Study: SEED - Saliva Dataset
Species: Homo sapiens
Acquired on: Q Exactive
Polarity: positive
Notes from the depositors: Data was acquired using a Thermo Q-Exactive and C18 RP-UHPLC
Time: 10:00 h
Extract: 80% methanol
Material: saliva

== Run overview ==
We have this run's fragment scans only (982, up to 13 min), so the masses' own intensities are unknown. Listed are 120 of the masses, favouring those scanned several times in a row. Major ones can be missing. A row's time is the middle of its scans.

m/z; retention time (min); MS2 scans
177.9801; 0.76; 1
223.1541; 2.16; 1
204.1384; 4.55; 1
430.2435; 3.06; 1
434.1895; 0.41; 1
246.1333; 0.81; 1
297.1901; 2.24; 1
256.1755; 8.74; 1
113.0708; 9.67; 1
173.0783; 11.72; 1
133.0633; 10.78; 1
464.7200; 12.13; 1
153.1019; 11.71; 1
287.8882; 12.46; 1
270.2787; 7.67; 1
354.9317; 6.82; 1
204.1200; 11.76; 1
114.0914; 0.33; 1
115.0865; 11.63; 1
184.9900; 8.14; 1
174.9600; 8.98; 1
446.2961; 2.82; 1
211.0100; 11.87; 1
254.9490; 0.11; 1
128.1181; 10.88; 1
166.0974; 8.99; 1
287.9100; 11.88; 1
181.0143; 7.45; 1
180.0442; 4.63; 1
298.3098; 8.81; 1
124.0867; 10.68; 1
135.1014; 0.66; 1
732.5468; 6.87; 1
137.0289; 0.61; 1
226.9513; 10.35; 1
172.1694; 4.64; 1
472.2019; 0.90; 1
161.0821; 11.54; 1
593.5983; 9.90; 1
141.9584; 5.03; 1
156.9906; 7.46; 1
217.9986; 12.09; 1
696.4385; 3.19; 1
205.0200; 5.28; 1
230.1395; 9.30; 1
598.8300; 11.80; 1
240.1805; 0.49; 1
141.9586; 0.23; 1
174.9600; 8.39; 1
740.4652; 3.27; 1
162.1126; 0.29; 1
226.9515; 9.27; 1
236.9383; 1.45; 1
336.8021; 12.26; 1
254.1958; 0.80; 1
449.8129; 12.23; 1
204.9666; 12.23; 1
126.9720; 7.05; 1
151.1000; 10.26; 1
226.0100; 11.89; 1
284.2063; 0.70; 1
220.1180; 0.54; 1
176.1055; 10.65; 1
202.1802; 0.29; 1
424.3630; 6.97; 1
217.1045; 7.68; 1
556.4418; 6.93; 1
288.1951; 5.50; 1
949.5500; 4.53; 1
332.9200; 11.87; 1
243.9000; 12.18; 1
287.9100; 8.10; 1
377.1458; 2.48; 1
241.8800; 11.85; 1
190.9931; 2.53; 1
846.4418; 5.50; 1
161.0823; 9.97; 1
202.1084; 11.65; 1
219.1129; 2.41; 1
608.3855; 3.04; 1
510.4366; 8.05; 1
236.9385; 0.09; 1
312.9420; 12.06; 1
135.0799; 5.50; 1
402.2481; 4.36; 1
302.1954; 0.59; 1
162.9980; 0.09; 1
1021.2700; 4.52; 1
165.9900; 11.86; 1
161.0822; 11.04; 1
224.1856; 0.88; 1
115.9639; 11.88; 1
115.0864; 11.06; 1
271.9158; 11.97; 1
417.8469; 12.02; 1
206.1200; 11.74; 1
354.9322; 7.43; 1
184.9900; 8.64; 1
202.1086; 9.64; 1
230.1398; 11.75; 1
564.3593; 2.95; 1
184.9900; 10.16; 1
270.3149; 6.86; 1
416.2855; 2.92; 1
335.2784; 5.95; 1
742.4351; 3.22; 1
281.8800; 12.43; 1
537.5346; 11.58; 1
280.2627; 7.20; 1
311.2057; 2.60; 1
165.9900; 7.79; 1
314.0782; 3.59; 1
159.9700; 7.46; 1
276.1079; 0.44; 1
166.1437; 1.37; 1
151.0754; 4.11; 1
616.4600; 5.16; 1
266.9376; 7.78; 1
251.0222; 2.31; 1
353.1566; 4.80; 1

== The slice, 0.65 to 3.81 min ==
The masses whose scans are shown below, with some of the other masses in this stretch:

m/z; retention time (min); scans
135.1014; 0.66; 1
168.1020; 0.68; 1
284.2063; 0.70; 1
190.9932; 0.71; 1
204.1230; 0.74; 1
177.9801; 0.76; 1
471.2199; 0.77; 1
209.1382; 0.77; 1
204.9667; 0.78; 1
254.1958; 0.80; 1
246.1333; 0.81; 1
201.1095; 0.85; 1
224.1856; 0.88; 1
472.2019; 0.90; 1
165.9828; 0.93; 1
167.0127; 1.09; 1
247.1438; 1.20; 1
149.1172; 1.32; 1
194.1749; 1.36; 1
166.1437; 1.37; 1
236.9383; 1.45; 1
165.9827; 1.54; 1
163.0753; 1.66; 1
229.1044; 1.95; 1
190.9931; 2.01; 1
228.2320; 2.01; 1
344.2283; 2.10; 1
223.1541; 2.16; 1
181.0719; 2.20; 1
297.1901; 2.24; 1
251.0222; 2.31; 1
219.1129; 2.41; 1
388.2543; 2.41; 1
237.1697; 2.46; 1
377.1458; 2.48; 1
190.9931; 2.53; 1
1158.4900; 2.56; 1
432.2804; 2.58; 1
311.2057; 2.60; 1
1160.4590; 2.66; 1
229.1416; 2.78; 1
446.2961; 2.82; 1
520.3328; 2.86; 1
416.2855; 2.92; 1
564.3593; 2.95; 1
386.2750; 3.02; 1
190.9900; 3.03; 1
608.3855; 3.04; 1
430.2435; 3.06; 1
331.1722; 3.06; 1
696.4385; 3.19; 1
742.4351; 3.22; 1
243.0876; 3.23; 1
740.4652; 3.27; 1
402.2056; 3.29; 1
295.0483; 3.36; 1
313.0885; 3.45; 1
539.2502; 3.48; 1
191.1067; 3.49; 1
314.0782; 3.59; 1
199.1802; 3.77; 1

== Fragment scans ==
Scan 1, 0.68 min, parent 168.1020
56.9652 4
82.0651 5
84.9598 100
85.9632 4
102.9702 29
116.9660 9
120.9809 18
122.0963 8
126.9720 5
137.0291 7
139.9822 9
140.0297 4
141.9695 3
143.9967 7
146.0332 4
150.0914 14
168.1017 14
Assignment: Best ion formula, uncertain: C9H14NO2+. Another ion of the same compound would help confirm this. Some main peaks are unassigned, so the spectrum may be mixed.

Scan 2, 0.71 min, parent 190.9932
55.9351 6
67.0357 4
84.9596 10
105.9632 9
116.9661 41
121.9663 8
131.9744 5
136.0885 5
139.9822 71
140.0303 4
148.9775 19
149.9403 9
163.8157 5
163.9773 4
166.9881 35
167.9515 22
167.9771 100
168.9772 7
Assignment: Likely inorganic or metal-containing ion.

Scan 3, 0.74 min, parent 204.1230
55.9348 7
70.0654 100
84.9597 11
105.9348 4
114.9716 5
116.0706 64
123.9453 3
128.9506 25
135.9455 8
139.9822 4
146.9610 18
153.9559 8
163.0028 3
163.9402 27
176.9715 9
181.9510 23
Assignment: Composition C9H18NO4+; not identified further.
Peak assignments: 70.0654 C4H8N+; 116.0706 C5H10NO2+ (C4H8O2 lost)

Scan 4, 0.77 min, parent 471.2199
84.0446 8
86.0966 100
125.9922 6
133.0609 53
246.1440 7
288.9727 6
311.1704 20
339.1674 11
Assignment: C19H31N6O8+; most likely C19H30N6O8 as [M+H]+. No structure assigned. Likely class: Polypeptides.
Possible structures for C19H30N6O8 [M+H]+ (probability): CC(C)CC(NC(=O)C(CC(N)=O)NC(=O)C1CCC(=O)N1)C(=O)NC(CC(N)=O)C(=O)O (in silico), p=20%; not listed, p=80%
Peak assignments: 84.0446 C4H6NO+; 86.0966 C5H12N+; 133.0609 C4H9N2O3+; 246.1440 C10H20N3O4+; 339.1674 C15H23N4O5+

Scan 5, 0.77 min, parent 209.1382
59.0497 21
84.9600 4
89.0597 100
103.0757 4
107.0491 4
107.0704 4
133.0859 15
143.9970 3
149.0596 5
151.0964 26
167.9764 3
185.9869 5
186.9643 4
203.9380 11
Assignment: C9H21O5+; most likely C9H20O5 as [M+H]+. No structure assigned.
Possible structures for C9H20O5 [M+H]+ (probability): COCCOCCOCCOCCO, p=11%; 2-[2-[2-(2-hydroxyethoxy)ethoxy]ethoxy]propan-1-ol, CC(CO)OCCOCCOCCO (in silico), p=7%; 3-[2-[2-(2-hydroxyethoxy)ethoxy]ethoxy]propan-1-ol, OCCCOCCOCCOCCO (in silico), p=4%; not listed, p=78%
Peak assignments: 59.0497 C3H7O+; 89.0597 C4H9O2+; 107.0704 C4H11O3+; 133.0859 C6H13O3+ (C3H8O2 lost); 151.0964 C6H15O4+ (C3H6O lost)

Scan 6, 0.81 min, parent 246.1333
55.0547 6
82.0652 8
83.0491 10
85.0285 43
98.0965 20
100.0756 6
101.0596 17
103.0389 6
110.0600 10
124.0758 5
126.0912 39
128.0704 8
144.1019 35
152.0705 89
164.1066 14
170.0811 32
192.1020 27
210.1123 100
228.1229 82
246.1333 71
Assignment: Fragments are those of a acylcarnitine. Mass fits CAR 4:1;O, C11H19NO5, as [M+H]+.
Peak assignments: 55.0547 C4H7+; 82.0652 C5H8N+; 83.0491 C5H7O+; 85.0285 C4H5O2+; 98.0965 C6H12N+; 100.0756 C5H10NO+; 101.0596 C5H9O2+; 103.0389 C4H7O3+; 110.0600 C6H8NO+; 124.0758 C7H10NO+; 126.0912 C7H12NO+; 128.0704 C6H10NO2+; 144.1019 C7H14NO2+; 152.0705 C8H10NO2+; 164.1066 C10H14NO+; 170.0811 C8H12NO3+ (C3H8O2 lost); 192.1020 C11H14NO2+ (3 H2O lost); 210.1123 C11H16NO3+ (2 H2O lost); 228.1229 C11H18NO4+ (H2O lost); 246.1333 precursor

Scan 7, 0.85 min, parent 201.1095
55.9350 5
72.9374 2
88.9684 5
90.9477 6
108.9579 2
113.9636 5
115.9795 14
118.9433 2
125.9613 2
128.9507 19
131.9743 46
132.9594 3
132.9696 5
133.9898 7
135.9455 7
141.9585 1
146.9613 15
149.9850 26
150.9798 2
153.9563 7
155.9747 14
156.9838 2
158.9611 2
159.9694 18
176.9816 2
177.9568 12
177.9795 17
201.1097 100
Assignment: Likely inorganic or metal-containing ion.

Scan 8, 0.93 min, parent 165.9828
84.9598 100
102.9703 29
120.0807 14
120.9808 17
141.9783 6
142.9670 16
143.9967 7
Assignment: Likely inorganic or metal-containing ion.

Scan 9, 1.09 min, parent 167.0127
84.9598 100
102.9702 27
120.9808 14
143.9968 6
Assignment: Likely inorganic or metal-containing ion.

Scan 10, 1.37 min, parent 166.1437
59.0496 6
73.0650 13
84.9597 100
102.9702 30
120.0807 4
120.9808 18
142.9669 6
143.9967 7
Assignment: C7H20NO3+; most likely C7H16O3 as [M+NH4]+. No structure assigned. Some main peaks are unassigned, so the spectrum may be mixed.

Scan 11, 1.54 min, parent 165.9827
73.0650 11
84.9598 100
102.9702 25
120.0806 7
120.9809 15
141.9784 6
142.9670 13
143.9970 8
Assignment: Likely inorganic or metal-containing ion.

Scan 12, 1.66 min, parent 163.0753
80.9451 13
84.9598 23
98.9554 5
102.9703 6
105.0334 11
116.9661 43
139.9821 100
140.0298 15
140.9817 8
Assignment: Composition C10H11O2+; not identified further. Some main peaks are unassigned, so the spectrum may be mixed.

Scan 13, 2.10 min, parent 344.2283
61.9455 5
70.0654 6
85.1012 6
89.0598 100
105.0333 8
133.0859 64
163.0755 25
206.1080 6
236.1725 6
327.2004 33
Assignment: Likely heptaethylene glycol, OCCOCCOCCOCCOCCOCCOCCO (C14H30O8, [M+NH4]+).
Possible structures for C14H30O8 [M+NH4]+ (probability): heptaethylene glycol, OCCOCCOCCOCCOCCOCCOCCO, p=85%; not listed, p=15%
Peak assignments: 85.1012 C6H13+; 89.0598 C4H9O2+ (*CCOCCO); 105.0333 C7H5O+; 133.0859 C6H13O3+ (*CCOCCOCCO); 163.0755 C10H11O2+; 327.2004 C14H31O8+ (NH3 lost)

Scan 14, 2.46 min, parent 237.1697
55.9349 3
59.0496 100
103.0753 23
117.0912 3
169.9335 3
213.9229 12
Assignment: C11H25O5+; most likely C11H24O5 as [M+H]+. No structure assigned. Likely class: Organooxygen compounds. This scan alone may not settle the call.
Possible structures for C11H24O5 [M+H]+ (probability): COCCOCCCOCCOCCOC (in silico), p=8%; COCCOCCOCC(C)OCCOC (in silico), p=6%; 1-[1-[2-(2-methoxyethoxy)ethoxy]propan-2-yloxy]propan-2-ol, COCCOCCOCC(C)OCC(C)O, p=3%; not listed, p=83%
Peak assignments: 59.0496 C3H7O+; 103.0753 C5H11O2+

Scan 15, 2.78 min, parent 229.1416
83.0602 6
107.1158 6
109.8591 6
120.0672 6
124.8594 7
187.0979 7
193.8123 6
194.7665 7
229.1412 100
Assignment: Composition C10H22NaO4+; not identified further. Another ion of the same compound would help confirm this.

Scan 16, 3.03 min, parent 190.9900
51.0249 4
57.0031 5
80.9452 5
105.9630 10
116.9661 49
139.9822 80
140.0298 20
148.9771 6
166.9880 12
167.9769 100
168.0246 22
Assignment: Likely inorganic or metal-containing ion.

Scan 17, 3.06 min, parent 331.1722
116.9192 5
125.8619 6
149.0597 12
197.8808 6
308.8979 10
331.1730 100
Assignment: Best ion formula, uncertain: C14H28NaO7+. Another ion of the same compound would help confirm this.

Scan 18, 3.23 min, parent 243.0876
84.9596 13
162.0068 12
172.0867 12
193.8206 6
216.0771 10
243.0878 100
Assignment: Composition C12H11N4O2+; not identified further.

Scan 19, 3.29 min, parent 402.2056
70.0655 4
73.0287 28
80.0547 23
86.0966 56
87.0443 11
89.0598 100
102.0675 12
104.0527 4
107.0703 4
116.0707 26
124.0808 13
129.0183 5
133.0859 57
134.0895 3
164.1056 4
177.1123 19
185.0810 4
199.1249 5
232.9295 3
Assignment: C18H32N3O5S+; most likely C18H31N3O5S as [M+H]+. No structure assigned. Likely class: Carboxylic acids and derivatives. This scan alone may not settle the call.
Possible structures for C18H31N3O5S [M+H]+ (probability): CCC(C)C(NC(=O)C(CCSC)NC(C)=O)C(=O)N1CCCC1C(=O)O (in silico), p=16%; not listed, p=84%
Peak assignments: 70.0655 C4H8N+; 73.0287 C3H5O2+; 86.0966 C5H12N+; 87.0443 C4H7O2+; 107.0703 C4H11O3+; 116.0707 C5H10NO2+; 129.0183 C5H5O4+

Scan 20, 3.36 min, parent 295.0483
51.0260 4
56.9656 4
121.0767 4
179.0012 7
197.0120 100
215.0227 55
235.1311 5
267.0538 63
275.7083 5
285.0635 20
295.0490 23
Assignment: Likely metal adduct ion.

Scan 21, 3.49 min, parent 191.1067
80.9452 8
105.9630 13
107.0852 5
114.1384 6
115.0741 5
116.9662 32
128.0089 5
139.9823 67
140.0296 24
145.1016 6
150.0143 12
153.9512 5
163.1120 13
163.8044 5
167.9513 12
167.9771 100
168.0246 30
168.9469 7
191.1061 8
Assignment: Best ion formula, uncertain: C12H15O2+. Some main peaks are unassigned, so the spectrum may be mixed.

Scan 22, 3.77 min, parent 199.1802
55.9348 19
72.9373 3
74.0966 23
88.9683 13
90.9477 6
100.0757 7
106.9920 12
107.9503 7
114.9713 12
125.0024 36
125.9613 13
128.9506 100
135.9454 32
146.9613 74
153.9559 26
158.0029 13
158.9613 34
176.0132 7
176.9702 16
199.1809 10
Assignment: Composition C11H23N2O+; not identified further. This scan alone may not settle the call. Some main peaks are unassigned, so the spectrum may be mixed.

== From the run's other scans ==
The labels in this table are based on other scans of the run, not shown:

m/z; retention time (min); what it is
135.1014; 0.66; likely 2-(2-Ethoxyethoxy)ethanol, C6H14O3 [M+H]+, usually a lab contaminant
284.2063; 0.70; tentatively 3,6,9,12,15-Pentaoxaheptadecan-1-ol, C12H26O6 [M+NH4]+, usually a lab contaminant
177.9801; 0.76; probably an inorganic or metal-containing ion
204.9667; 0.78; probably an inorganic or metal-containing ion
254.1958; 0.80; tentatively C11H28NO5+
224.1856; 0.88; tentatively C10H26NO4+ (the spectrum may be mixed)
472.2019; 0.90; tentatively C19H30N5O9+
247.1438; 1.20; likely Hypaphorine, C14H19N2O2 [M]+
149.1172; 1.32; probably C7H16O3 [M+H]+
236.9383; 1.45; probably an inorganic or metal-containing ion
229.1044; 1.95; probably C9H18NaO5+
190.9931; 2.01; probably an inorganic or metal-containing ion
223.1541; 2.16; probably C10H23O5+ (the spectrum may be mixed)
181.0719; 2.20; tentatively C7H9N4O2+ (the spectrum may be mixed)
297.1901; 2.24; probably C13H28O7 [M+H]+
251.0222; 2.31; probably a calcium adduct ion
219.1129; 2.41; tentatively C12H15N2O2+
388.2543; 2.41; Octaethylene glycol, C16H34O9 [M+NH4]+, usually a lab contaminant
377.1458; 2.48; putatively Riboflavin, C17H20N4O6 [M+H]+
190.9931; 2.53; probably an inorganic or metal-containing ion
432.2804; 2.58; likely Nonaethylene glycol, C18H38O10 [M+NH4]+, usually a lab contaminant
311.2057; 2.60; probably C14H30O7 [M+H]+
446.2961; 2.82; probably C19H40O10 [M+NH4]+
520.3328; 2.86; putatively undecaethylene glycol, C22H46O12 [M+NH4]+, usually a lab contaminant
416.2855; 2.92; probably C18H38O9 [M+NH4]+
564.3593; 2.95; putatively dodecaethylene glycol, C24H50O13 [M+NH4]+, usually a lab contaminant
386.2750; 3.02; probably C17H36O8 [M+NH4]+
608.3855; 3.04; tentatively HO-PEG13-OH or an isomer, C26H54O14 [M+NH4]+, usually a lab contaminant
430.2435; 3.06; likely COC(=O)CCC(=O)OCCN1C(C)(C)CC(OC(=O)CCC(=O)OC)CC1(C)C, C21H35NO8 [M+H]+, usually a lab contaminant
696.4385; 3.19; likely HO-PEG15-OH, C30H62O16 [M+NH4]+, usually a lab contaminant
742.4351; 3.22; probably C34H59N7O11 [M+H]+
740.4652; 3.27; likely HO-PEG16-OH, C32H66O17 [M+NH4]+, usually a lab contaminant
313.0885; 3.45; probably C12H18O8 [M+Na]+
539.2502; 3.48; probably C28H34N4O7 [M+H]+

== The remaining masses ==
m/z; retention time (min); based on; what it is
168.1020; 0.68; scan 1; tentatively C9H14NO2+ (the spectrum may be mixed)
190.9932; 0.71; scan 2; probably an inorganic or metal-containing ion
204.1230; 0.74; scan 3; C9H18NO4+
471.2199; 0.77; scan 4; probably C19H30N6O8 [M+H]+
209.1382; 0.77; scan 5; probably C9H20O5 [M+H]+
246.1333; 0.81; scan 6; CAR 4:1;O, C11H19NO5 [M+H]+
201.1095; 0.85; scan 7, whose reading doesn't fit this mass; unknown
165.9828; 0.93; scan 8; probably an inorganic or metal-containing ion
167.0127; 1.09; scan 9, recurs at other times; probably an inorganic or metal-containing ion (perhaps background, or a peak's tail)
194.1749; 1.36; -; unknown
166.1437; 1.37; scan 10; probably C7H16O3 [M+NH4]+ (the spectrum may be mixed)
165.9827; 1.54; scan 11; probably an inorganic or metal-containing ion
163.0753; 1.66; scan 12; probably C10H11O2+ (the spectrum may be mixed)
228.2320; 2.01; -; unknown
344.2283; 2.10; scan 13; likely heptaethylene glycol, C14H30O8 [M+NH4]+, usually a lab contaminant
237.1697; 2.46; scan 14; probably C11H24O5 [M+H]+
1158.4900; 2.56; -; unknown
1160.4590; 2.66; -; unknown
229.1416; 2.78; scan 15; probably C10H22NaO4+
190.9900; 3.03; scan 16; probably an inorganic or metal-containing ion
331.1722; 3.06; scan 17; tentatively C14H28NaO7+
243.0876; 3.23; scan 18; probably C12H11N4O2+
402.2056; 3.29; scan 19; probably C18H31N3O5S [M+H]+
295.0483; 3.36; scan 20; probably a metal adduct ion
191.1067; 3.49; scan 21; tentatively C12H15O2+ (the spectrum may be mixed)
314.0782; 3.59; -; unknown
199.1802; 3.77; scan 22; probably C11H23N2O+ (the spectrum may be mixed)